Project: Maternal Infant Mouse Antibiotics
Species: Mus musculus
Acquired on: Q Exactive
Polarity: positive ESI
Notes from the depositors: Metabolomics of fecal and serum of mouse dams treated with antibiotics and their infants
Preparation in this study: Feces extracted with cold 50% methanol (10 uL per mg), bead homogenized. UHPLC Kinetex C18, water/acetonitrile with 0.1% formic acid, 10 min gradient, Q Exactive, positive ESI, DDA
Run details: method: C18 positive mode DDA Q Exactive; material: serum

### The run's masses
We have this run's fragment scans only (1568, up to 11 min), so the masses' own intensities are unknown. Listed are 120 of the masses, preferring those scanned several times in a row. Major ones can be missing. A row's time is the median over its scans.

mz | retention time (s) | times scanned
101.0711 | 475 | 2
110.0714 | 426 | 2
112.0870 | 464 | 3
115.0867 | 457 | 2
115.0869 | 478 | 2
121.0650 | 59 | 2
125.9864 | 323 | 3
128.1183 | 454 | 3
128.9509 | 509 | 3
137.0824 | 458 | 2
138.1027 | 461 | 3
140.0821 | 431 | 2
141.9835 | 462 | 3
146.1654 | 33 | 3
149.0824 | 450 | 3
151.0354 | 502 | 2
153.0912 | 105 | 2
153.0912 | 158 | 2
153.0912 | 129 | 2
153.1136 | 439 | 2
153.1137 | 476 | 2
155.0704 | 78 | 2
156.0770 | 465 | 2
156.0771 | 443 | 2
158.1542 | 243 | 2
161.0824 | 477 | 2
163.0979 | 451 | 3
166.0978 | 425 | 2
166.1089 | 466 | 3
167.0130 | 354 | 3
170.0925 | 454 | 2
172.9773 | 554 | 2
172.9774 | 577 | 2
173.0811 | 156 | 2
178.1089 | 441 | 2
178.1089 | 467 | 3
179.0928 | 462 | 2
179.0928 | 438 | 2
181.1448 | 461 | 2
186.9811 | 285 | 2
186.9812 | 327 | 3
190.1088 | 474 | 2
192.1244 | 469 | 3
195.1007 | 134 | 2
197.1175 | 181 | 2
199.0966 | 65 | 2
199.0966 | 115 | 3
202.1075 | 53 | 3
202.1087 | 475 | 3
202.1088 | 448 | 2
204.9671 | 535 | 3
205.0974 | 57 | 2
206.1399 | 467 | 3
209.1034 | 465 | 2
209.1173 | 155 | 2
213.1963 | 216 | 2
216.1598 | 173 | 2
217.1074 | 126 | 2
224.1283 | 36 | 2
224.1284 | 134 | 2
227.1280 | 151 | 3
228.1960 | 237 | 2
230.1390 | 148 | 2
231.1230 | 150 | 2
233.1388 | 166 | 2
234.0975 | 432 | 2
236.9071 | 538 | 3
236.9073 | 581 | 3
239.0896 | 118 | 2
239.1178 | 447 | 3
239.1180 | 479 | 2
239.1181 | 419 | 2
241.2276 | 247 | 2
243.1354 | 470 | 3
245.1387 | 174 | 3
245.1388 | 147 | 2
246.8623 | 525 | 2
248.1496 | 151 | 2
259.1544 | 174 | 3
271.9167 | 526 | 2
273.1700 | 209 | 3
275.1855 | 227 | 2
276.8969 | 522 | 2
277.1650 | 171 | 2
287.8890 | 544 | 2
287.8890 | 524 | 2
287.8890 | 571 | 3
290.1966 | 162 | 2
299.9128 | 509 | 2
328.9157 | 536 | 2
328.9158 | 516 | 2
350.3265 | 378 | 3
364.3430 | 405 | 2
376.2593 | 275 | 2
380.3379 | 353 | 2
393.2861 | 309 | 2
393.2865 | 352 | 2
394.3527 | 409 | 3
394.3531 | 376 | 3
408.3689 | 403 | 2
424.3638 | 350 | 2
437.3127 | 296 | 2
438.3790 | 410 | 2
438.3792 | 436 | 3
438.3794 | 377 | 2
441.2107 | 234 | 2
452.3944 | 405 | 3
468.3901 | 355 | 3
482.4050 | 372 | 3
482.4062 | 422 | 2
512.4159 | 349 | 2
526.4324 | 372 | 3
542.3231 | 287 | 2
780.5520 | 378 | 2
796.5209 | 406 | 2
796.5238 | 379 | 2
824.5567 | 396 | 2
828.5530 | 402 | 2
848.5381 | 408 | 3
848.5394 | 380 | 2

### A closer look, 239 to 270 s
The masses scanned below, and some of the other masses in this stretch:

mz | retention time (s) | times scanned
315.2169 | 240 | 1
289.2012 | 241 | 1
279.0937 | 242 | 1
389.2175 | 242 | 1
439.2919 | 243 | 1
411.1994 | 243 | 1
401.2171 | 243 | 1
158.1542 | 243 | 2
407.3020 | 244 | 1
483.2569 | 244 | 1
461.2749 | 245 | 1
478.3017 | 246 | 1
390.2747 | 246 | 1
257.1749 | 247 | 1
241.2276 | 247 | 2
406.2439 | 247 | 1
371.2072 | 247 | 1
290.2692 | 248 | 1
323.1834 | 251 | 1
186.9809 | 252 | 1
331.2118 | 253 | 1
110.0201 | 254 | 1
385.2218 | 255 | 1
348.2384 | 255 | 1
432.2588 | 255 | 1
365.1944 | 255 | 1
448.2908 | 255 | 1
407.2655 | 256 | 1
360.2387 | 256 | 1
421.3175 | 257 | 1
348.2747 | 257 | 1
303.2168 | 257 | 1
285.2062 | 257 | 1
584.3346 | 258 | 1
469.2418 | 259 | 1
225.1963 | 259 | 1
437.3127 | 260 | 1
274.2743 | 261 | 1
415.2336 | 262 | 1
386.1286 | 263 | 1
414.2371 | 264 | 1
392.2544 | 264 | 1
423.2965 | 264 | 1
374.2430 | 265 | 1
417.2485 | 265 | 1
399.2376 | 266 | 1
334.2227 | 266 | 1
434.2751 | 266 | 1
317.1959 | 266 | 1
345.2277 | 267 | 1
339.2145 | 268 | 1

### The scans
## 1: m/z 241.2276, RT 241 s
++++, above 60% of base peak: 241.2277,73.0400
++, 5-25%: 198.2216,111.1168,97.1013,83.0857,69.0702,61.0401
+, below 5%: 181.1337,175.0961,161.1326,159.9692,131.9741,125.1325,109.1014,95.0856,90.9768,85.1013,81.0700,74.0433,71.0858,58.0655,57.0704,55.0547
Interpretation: Ion C14H29N2O+, likely [M+H]+ of C14H28N2O; structure open.
Chance of each structure for C14H28N2O [M+H]+: 4-undecylimidazolidin-2-one, CCCCCCCCCCCC1CNC(=O)N1 0.08; 5,5-dipentyl-1,3-diazinan-2-one, CCCCCC1(CCCCC)CNC(=O)NC1 0.07; 4,5,6-tri(propan-2-yl)-1,3-diazepan-2-one, CC(C)C1CNC(=O)NC(C(C)C)C1C(C)C 0.04; CCCCCC1(CCCCC)CCNC(=O)N1 (in silico) 0.03; something else 0.78
Peak formulas, by exact mass: 55.0547 C4H7+; 57.0704 C4H9+; 69.0702 C5H9+; 73.0400 C2H5N2O+; 83.0857 C6H11+; 97.1013 C7H13+; 109.1014 C8H13+; 111.1168 C8H15+; 198.2216 C13H28N+ (HNCO lost); 241.2277 precursor

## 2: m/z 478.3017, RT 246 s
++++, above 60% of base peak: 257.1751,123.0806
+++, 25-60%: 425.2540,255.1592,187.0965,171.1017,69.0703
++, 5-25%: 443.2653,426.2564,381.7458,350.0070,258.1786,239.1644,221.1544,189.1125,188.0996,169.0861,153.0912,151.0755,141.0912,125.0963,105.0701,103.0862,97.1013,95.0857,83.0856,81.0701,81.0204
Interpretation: Ion C23H44NO9+, likely [M+NH4]+ of C23H40O9; structure open.
Peak formulas, by exact mass: 69.0703 C5H9+; 81.0701 C6H9+; 83.0856 C6H11+; 95.0857 C7H11+; 97.1013 C7H13+; 105.0701 C8H9+; 123.0806 C8H11O+; 125.0963 C8H13O+; 141.0912 C8H13O2+; 151.0755 C9H11O2+; 153.0912 C9H13O2+; 169.0861 C9H13O3+; 171.1017 C9H15O3+; 187.0965 C9H15O4+; 189.1125 C9H17O4+; 221.1544 C14H21O2+; 239.1644 C14H23O3+; 255.1592 C14H23O4+; 257.1751 C14H25O4+; 425.2540 C23H37O7+ (2 H2O + NH3 lost); 443.2653 C23H39O8+ (H2O + NH3 lost)

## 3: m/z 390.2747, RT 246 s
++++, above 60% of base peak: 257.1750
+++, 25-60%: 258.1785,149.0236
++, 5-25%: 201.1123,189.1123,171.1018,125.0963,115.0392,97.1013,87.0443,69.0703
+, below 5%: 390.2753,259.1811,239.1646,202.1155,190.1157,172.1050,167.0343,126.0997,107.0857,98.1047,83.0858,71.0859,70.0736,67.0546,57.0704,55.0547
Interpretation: Best ion formula, uncertain: C22H36N3O3+. Another ion of the same compound would help confirm this.

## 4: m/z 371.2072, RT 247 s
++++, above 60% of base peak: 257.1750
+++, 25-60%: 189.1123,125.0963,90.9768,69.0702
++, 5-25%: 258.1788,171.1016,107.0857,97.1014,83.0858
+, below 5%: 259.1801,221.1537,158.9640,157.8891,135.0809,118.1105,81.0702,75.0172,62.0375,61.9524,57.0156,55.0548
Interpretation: Ion formula C19H31O7+; adduct and structure open. Another ion of the same compound would help confirm this.
Peak formulas, by exact mass: 69.0702 C5H9+; 83.0858 C6H11+; 97.1014 C7H13+; 107.0857 C8H11+; 125.0963 C8H13O+; 135.0809 C9H11O+; 171.1016 C9H15O3+; 189.1123 C9H17O4+; 221.1537 C14H21O2+; 257.1750 C14H25O4+

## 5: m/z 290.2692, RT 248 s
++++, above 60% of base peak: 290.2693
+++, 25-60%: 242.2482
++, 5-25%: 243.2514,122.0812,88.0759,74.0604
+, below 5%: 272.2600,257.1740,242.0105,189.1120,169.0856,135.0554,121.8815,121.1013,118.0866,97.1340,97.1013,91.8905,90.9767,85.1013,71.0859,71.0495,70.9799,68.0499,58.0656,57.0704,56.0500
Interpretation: Ion C16H36NO3+, likely [M+H]+ of C16H35NO3; structure open. Class: Organonitrogen compounds.
Chance of each structure for C16H35NO3 [M+H]+: N,N-bis(2-hydroxyethyl)dodecan-1-amine oxide, CCCCCCCCCCCC[N+]([O-])(CCO)CCO 0.49; something else 0.51
Peak formulas, by exact mass: 56.0500 C3H6N+; 57.0704 C4H9+; 58.0656 C3H8N+; 68.0499 C4H6N+; 71.0495 C4H7O+; 71.0859 C5H11+; 74.0604 C3H8NO+; 85.1013 C6H13+; 88.0759 C4H10NO+; 97.1013 C7H13+; 118.0866 C5H12NO2+; 121.1013 C9H13+; 122.0812 C4H12NO3+; 242.2482 C15H32NO+ (CH4O2 lost); 290.2693 precursor

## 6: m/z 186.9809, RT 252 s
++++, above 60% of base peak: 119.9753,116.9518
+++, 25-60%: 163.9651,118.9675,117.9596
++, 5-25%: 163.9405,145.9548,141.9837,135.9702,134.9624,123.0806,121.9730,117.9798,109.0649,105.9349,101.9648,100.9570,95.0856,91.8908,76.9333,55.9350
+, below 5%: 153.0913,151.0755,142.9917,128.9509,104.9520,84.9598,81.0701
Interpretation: Likely inorganic or metal-containing ion.

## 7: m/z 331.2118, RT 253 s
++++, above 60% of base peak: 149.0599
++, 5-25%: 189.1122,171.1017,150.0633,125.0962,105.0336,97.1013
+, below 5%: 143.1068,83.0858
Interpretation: Best ion formula, uncertain: C17H31O6+.
Chance of each structure for C17H30O6 [M+H]+: O=C(O)CCCCCCCOC(=O)CCCCCCCC(=O)O (in silico) 0.10; something else 0.90
Peak formulas, by exact mass: 97.1013 C7H13+; 105.0336 C7H5O+; 125.0962 C8H13O+; 149.0599 C9H9O2+; 171.1017 C9H15O3+; 189.1122 C9H17O4+

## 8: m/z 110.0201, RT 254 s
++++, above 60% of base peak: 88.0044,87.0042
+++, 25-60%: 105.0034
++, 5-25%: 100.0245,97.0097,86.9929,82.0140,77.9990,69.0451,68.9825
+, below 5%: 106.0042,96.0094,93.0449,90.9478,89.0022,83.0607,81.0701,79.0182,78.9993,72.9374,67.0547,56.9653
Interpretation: Likely inorganic or metal-containing ion.

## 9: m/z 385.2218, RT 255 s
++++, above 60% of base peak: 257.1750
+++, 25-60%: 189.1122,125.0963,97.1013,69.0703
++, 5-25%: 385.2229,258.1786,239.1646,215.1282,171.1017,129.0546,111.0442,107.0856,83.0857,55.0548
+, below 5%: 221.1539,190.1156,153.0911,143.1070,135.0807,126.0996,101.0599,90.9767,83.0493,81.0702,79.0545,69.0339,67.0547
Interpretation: Best ion formula, uncertain: C20H33O7+. Another ion of the same compound would help confirm this.
Peak formulas, by exact mass: 55.0548 C4H7+; 67.0547 C5H7+; 69.0703 C5H9+; 83.0493 C5H7O+; 83.0857 C6H11+; 97.1013 C7H13+; 101.0599 C5H9O2+; 107.0856 C8H11+; 111.0442 C6H7O2+; 125.0963 C8H13O+; 129.0546 C6H9O3+; 171.1017 C9H15O3+; 189.1122 C9H17O4+; 215.1282 C11H19O4+; 221.1539 C14H21O2+; 239.1646 C14H23O3+; 257.1750 C14H25O4+; 385.2229 precursor

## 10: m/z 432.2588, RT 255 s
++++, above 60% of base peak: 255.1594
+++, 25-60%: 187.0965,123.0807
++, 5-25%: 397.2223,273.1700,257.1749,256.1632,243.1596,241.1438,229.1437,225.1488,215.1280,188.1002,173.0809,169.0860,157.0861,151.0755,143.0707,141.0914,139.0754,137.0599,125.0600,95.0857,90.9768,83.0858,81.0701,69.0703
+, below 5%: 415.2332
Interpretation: Ion C21H38NO8+, likely [M+NH4]+ of C21H34O8; structure open.
Peak formulas, by exact mass: 69.0703 C5H9+; 81.0701 C6H9+; 83.0858 C6H11+; 95.0857 C7H11+; 123.0807 C8H11O+; 125.0600 C7H9O2+; 137.0599 C8H9O2+; 139.0754 C8H11O2+; 141.0914 C8H13O2+; 143.0707 C7H11O3+; 151.0755 C9H11O2+; 157.0861 C8H13O3+; 169.0860 C9H13O3+; 173.0809 C8H13O4+; 187.0965 C9H15O4+; 215.1280 C11H19O4+; 225.1488 C13H21O3+; 229.1437 C12H21O4+; 241.1438 C13H21O4+; 243.1596 C13H23O4+; 255.1594 C14H23O4+; 257.1749 C14H25O4+; 273.1700 C14H25O5+; 397.2223 C21H33O7+ (H2O + NH3 lost); 415.2332 C21H35O8+ (NH3 lost)

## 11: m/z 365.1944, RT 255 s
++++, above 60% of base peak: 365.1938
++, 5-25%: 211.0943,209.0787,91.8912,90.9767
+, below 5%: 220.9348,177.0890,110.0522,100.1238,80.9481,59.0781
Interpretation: Ion C18H30NaO6+, likely [M+Na]+ of C18H30O6; structure open. Another ion of the same compound would help confirm this.
Peak formulas, by exact mass: 177.0890 C9H14NaO2+; 209.0787 C9H14NaO4+; 211.0943 C9H16NaO4+; 365.1938 precursor

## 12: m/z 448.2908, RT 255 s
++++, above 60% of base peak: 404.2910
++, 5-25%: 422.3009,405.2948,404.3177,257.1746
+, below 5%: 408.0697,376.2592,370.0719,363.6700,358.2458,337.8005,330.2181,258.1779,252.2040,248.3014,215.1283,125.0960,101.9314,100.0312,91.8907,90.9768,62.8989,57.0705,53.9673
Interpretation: Best ion formula, uncertain: C22H42NO8+. This scan alone may not settle the call. Some main peaks are unassigned, so the spectrum may be mixed.

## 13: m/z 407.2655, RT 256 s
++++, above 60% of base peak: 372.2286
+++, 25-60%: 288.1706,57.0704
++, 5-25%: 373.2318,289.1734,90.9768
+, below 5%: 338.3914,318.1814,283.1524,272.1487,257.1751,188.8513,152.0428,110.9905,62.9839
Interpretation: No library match. Ranked ion formulas (unconfirmed): C21H35N4O4+, score 0.38. Precursor loses H2O + NH3 to 372.2286. Low-mass fragments fit 57.0704 C4H9+.

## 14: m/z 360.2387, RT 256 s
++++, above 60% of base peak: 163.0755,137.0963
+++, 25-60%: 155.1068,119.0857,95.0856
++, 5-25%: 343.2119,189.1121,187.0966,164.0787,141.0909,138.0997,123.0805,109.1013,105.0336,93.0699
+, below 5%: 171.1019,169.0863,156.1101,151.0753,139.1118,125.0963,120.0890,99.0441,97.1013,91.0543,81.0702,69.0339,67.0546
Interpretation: Elutes with scan 11, and the two masses fit one molecule, C18H30O6, as [M+Na]+ there and [M+NH4]+ here. The ion is then C18H34NO6+.
Peak formulas, by exact mass: 69.0339 C4H5O+; 93.0699 C7H9+; 95.0856 C7H11+; 105.0336 C7H5O+; 109.1013 C8H13+; 119.0857 C9H11+; 123.0805 C8H11O+; 125.0963 C8H13O+; 137.0963 C9H13O+; 141.0909 C8H13O2+; 155.1068 C9H15O2+; 163.0755 C10H11O2+; 171.1019 C9H15O3+; 187.0966 C9H15O4+; 189.1121 C9H17O4+; 343.2119 C18H31O6+ (NH3 lost)

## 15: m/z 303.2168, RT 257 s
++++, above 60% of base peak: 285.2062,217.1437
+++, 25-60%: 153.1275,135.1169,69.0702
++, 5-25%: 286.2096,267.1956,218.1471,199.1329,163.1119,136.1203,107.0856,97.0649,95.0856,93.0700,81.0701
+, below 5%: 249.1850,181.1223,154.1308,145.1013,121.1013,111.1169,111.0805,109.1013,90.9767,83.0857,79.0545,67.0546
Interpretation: Ion C16H31O5+, likely [M+H]+ of C16H30O5; structure open.
Chance of each structure for C16H30O5 [M+H]+: CC(C)(CO)COC(=O)CCCCCCCCCC(=O)O (in silico) 0.18; something else 0.82
Peak formulas, by exact mass: 67.0546 C5H7+; 69.0702 C5H9+; 81.0701 C6H9+; 93.0700 C7H9+; 95.0856 C7H11+; 97.0649 C6H9O+; 107.0856 C8H11+; 109.1013 C8H13+; 121.1013 C9H13+; 135.1169 C10H15+; 153.1275 C10H17O+; 163.1119 C11H15O+; 199.1329 C11H19O3+; 217.1437 C11H21O4+ (C5H10O lost); 249.1850 C16H25O2+ (3 H2O lost); 267.1956 C16H27O3+ (2 H2O lost); 285.2062 C16H29O4+ (H2O lost)

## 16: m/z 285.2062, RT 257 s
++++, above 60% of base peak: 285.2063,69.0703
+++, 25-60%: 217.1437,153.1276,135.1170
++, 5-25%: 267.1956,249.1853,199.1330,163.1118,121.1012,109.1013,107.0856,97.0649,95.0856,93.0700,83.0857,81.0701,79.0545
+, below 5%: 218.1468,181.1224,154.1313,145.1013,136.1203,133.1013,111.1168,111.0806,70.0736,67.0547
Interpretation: Appears at about the same time as scan 15, and together they fit one molecule, C16H30O5, as [M+H]+ there and [M+H-H2O]+ here. That would make the ion C16H29O4+.
Peak formulas, by exact mass: 67.0547 C5H7+; 69.0703 C5H9+; 79.0545 C6H7+; 81.0701 C6H9+; 83.0857 C6H11+; 93.0700 C7H9+; 95.0856 C7H11+; 97.0649 C6H9O+; 107.0856 C8H11+; 109.1013 C8H13+; 111.0806 C7H11O+; 121.1012 C9H13+; 135.1170 C10H15+; 145.1013 C11H13+; 153.1276 C10H17O+; 199.1330 C11H19O3+ (C5H10O lost); 217.1437 C11H21O4+ (C5H8 lost); 249.1853 C16H25O2+ (2 H2O lost); 267.1956 C16H27O3+ (H2O lost); 285.2063 precursor

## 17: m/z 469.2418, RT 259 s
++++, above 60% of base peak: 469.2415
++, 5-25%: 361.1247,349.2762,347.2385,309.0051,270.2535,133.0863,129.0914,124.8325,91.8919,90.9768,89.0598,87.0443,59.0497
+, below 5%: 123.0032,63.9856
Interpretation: Best ion formula, uncertain: C22H38NaO9+. Another ion of the same compound would help confirm this.

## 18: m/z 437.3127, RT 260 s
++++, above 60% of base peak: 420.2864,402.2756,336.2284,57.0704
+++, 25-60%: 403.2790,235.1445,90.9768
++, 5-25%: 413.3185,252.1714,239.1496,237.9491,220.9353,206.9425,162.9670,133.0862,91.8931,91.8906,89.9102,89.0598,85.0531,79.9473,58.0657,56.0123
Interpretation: Ion formula C23H41N4O4+; adduct and structure open.
Peak formulas, by exact mass: 56.0123 C2H2NO+; 57.0704 C4H9+; 58.0657 C3H8N+; 235.1445 C13H19N2O2+; 239.1496 C11H19N4O2+; 252.1714 C13H22N3O2+; 336.2284 C18H30N3O3+; 402.2756 C23H36N3O3+ (H2O + NH3 lost); 420.2864 C23H38N3O4+ (NH3 lost)

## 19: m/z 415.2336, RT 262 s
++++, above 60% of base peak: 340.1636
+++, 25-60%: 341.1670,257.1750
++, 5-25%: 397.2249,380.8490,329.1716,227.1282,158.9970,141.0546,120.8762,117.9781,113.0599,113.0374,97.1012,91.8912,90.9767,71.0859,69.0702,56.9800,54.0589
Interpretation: Ion formula C21H35O8+; adduct and structure open. This scan alone may not settle the call.

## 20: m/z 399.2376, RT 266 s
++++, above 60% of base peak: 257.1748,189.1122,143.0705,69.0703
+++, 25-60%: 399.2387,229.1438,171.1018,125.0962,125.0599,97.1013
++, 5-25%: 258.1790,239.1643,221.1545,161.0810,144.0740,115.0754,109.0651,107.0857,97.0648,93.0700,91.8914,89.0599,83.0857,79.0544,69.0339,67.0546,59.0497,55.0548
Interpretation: Best ion formula, uncertain: C21H35O7+. Another ion of the same compound would help confirm this.
Peak formulas, by exact mass: 55.0548 C4H7+; 59.0497 C3H7O+; 67.0546 C5H7+; 69.0339 C4H5O+; 69.0703 C5H9+; 79.0544 C6H7+; 83.0857 C6H11+; 89.0599 C4H9O2+; 93.0700 C7H9+; 97.0648 C6H9O+; 97.1013 C7H13+; 107.0857 C8H11+; 109.0651 C7H9O+; 115.0754 C6H11O2+; 125.0599 C7H9O2+; 125.0962 C8H13O+; 143.0705 C7H11O3+; 161.0810 C7H13O4+; 171.1018 C9H15O3+; 189.1122 C9H17O4+; 221.1545 C14H21O2+; 229.1438 C12H21O4+; 239.1643 C14H23O3+; 257.1748 C14H25O4+; 399.2387 precursor

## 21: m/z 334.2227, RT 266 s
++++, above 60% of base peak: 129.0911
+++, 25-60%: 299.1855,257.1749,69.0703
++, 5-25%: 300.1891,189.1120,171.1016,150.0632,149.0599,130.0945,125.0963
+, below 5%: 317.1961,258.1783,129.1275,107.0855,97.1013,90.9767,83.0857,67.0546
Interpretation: Ion C16H32NO6+, likely [M+NH4]+ of C16H28O6; structure open. Class: Fatty Acyls.
Chance of each structure for C16H28O6 [M+NH4]+: CC(=O)OCC(C)(C)COC(=O)CCCCCCCC(=O)O (in silico) 0.20; something else 0.80
Peak formulas, by exact mass: 69.0703 C5H9+; 97.1013 C7H13+; 125.0963 C8H13O+; 129.0911 C7H13O2+; 149.0599 C9H9O2+; 171.1016 C9H15O3+; 189.1120 C9H17O4+; 257.1749 C14H25O4+ (C2H7NO2 lost); 299.1855 C16H27O5+ (H2O + NH3 lost)

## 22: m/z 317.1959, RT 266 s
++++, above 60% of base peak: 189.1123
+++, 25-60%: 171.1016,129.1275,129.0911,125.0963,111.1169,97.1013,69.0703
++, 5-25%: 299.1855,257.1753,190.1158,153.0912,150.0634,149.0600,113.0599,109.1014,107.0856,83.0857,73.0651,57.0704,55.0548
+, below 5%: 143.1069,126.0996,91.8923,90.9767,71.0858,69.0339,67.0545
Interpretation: Elutes with scan 21, and together they fit one molecule, C16H28O6, as [M+NH4]+ there and [M+H]+ here. So this ion is probably C16H29O6+.
Peak formulas, by exact mass: 55.0548 C4H7+; 57.0704 C4H9+; 67.0545 C5H7+; 69.0703 C5H9+; 71.0858 C5H11+; 73.0651 C4H9O+; 83.0857 C6H11+; 97.1013 C7H13+; 107.0856 C8H11+; 109.1014 C8H13+; 111.1169 C8H15+; 113.0599 C6H9O2+; 125.0963 C8H13O+; 129.0911 C7H13O2+; 129.1275 C8H17O+; 143.1069 C8H15O2+; 149.0600 C9H9O2+; 153.0912 C9H13O2+; 171.1016 C9H15O3+; 189.1123 C9H17O4+; 257.1753 C14H25O4+ (C2H4O2 lost); 299.1855 C16H27O5+ (H2O lost)

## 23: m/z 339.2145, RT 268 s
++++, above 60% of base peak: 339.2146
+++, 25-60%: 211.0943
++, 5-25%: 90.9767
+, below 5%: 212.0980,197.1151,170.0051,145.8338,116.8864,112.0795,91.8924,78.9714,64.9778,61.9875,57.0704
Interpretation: Ion C17H32NaO5+, likely [M+Na]+ of C17H32O5; structure open. Another ion of the same compound would help confirm this.
Peak formulas, by exact mass: 57.0704 C4H9+; 197.1151 C9H18NaO3+; 211.0943 C9H16NaO4+; 339.2146 precursor

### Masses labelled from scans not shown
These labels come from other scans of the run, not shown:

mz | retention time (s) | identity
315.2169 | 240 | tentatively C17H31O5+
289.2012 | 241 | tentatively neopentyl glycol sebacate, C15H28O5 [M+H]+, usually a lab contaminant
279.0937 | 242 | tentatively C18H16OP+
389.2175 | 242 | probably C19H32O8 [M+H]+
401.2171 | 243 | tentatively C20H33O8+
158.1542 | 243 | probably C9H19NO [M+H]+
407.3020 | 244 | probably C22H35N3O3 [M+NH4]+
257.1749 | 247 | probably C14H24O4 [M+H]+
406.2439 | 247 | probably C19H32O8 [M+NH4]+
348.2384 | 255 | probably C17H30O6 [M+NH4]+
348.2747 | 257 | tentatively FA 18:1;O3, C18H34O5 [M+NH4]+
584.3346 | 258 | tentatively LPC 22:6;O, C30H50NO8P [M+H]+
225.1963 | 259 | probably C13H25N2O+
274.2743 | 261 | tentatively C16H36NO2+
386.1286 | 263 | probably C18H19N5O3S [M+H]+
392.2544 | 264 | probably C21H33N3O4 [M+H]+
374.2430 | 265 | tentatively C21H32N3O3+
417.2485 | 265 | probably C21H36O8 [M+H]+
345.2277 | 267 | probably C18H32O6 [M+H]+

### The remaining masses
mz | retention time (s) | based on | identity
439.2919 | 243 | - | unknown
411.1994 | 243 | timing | probably [M+Na]+ of the molecule that gives 389.2175 (C19H32O8)
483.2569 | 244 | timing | probably [M+Na]+ of the molecule that gives 478.3017 (C23H40O9)
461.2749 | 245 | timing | probably [M+H]+ of the molecule that gives 478.3017 (C23H40O9)
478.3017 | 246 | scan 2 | probably C23H40O9 [M+NH4]+
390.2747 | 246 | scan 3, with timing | probably [M+H]+ of the molecule that gives 407.3020 (C22H35N3O3)
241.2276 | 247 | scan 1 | probably C14H28N2O [M+H]+
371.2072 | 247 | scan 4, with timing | probably [M+H-H2O]+ of the molecule that gives 406.2439 (C19H32O8)
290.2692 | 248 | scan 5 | probably C16H35NO3 [M+H]+
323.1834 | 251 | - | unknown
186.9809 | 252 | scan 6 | probably an inorganic or metal-containing ion
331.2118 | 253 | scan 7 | tentatively C17H31O6+
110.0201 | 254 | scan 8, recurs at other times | probably an inorganic or metal-containing ion (perhaps background, or a peak's tail)
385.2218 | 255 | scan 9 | tentatively C20H33O7+
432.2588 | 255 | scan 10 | probably C21H34O8 [M+NH4]+
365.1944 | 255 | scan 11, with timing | probably [M+Na]+ of the molecule that gives 360.2387 (C18H30O6)
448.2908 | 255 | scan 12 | tentatively C22H42NO8+ (the spectrum may be mixed)
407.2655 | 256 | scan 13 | unknown
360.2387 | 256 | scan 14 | probably C18H30O6 [M+NH4]+
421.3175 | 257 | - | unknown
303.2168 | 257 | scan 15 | probably C16H30O5 [M+H]+
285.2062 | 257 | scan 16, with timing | probably [M+H-H2O]+ of the molecule that gives 303.2168 (C16H30O5)
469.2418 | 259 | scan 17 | tentatively C22H38NaO9+
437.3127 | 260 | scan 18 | C23H41N4O4+
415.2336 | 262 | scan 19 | probably C21H35O8+
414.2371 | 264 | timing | probably [M+Na]+ of the molecule that gives 392.2544 (C21H33N3O4)
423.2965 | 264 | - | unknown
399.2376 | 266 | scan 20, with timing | probably [M+H-H2O]+ of the molecule that gives 417.2485 (C21H36O8)
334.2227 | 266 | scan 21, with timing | probably [M+NH4]+ of the molecule that gives 317.1959 (C16H28O6)
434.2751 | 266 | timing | probably [M+NH4]+ of the molecule that gives 417.2485 (C21H36O8)
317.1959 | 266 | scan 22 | probably C16H28O6 [M+H]+
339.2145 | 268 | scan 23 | probably C17H32O5 [M+Na]+

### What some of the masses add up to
- At 242 s, 2 masses probably come from one molecule, C19H32O8: 389.2175 [M+H]+ and 411.1994 [M+Na]+.
- At 244 s, 2 masses probably come from one molecule, C22H35N3O3: 407.3020 [M+NH4]+ and 390.2747 [M+H]+.
- At 246 s, 3 masses probably come from one molecule, C23H40O9: 478.3017 [M+NH4]+, 461.2749 [M+H]+ and 483.2569 [M+Na]+.
- At 247 s, 2 masses probably come from one molecule, C19H32O8: 406.2439 [M+NH4]+ and 371.2072 [M+H-H2O]+.
- At 256 s, 2 masses probably come from one molecule, C18H30O6: 360.2387 [M+NH4]+ and 365.1944 [M+Na]+.
- At 257 s, 2 masses probably come from one molecule, C16H30O5: 303.2168 [M+H]+ and 285.2062 [M+H-H2O]+.
- At 264 s, 2 masses probably come from one molecule, C21H33N3O4: 392.2544 [M+H]+ and 414.2371 [M+Na]+.
- At 265 s, 3 masses probably come from one molecule, C21H36O8: 417.2485 [M+H]+, 434.2751 [M+NH4]+ and 399.2376 [M+H-H2O]+.
- At 266 s, 2 masses probably come from one molecule, C16H28O6: 317.1959 [M+H]+ and 334.2227 [M+NH4]+.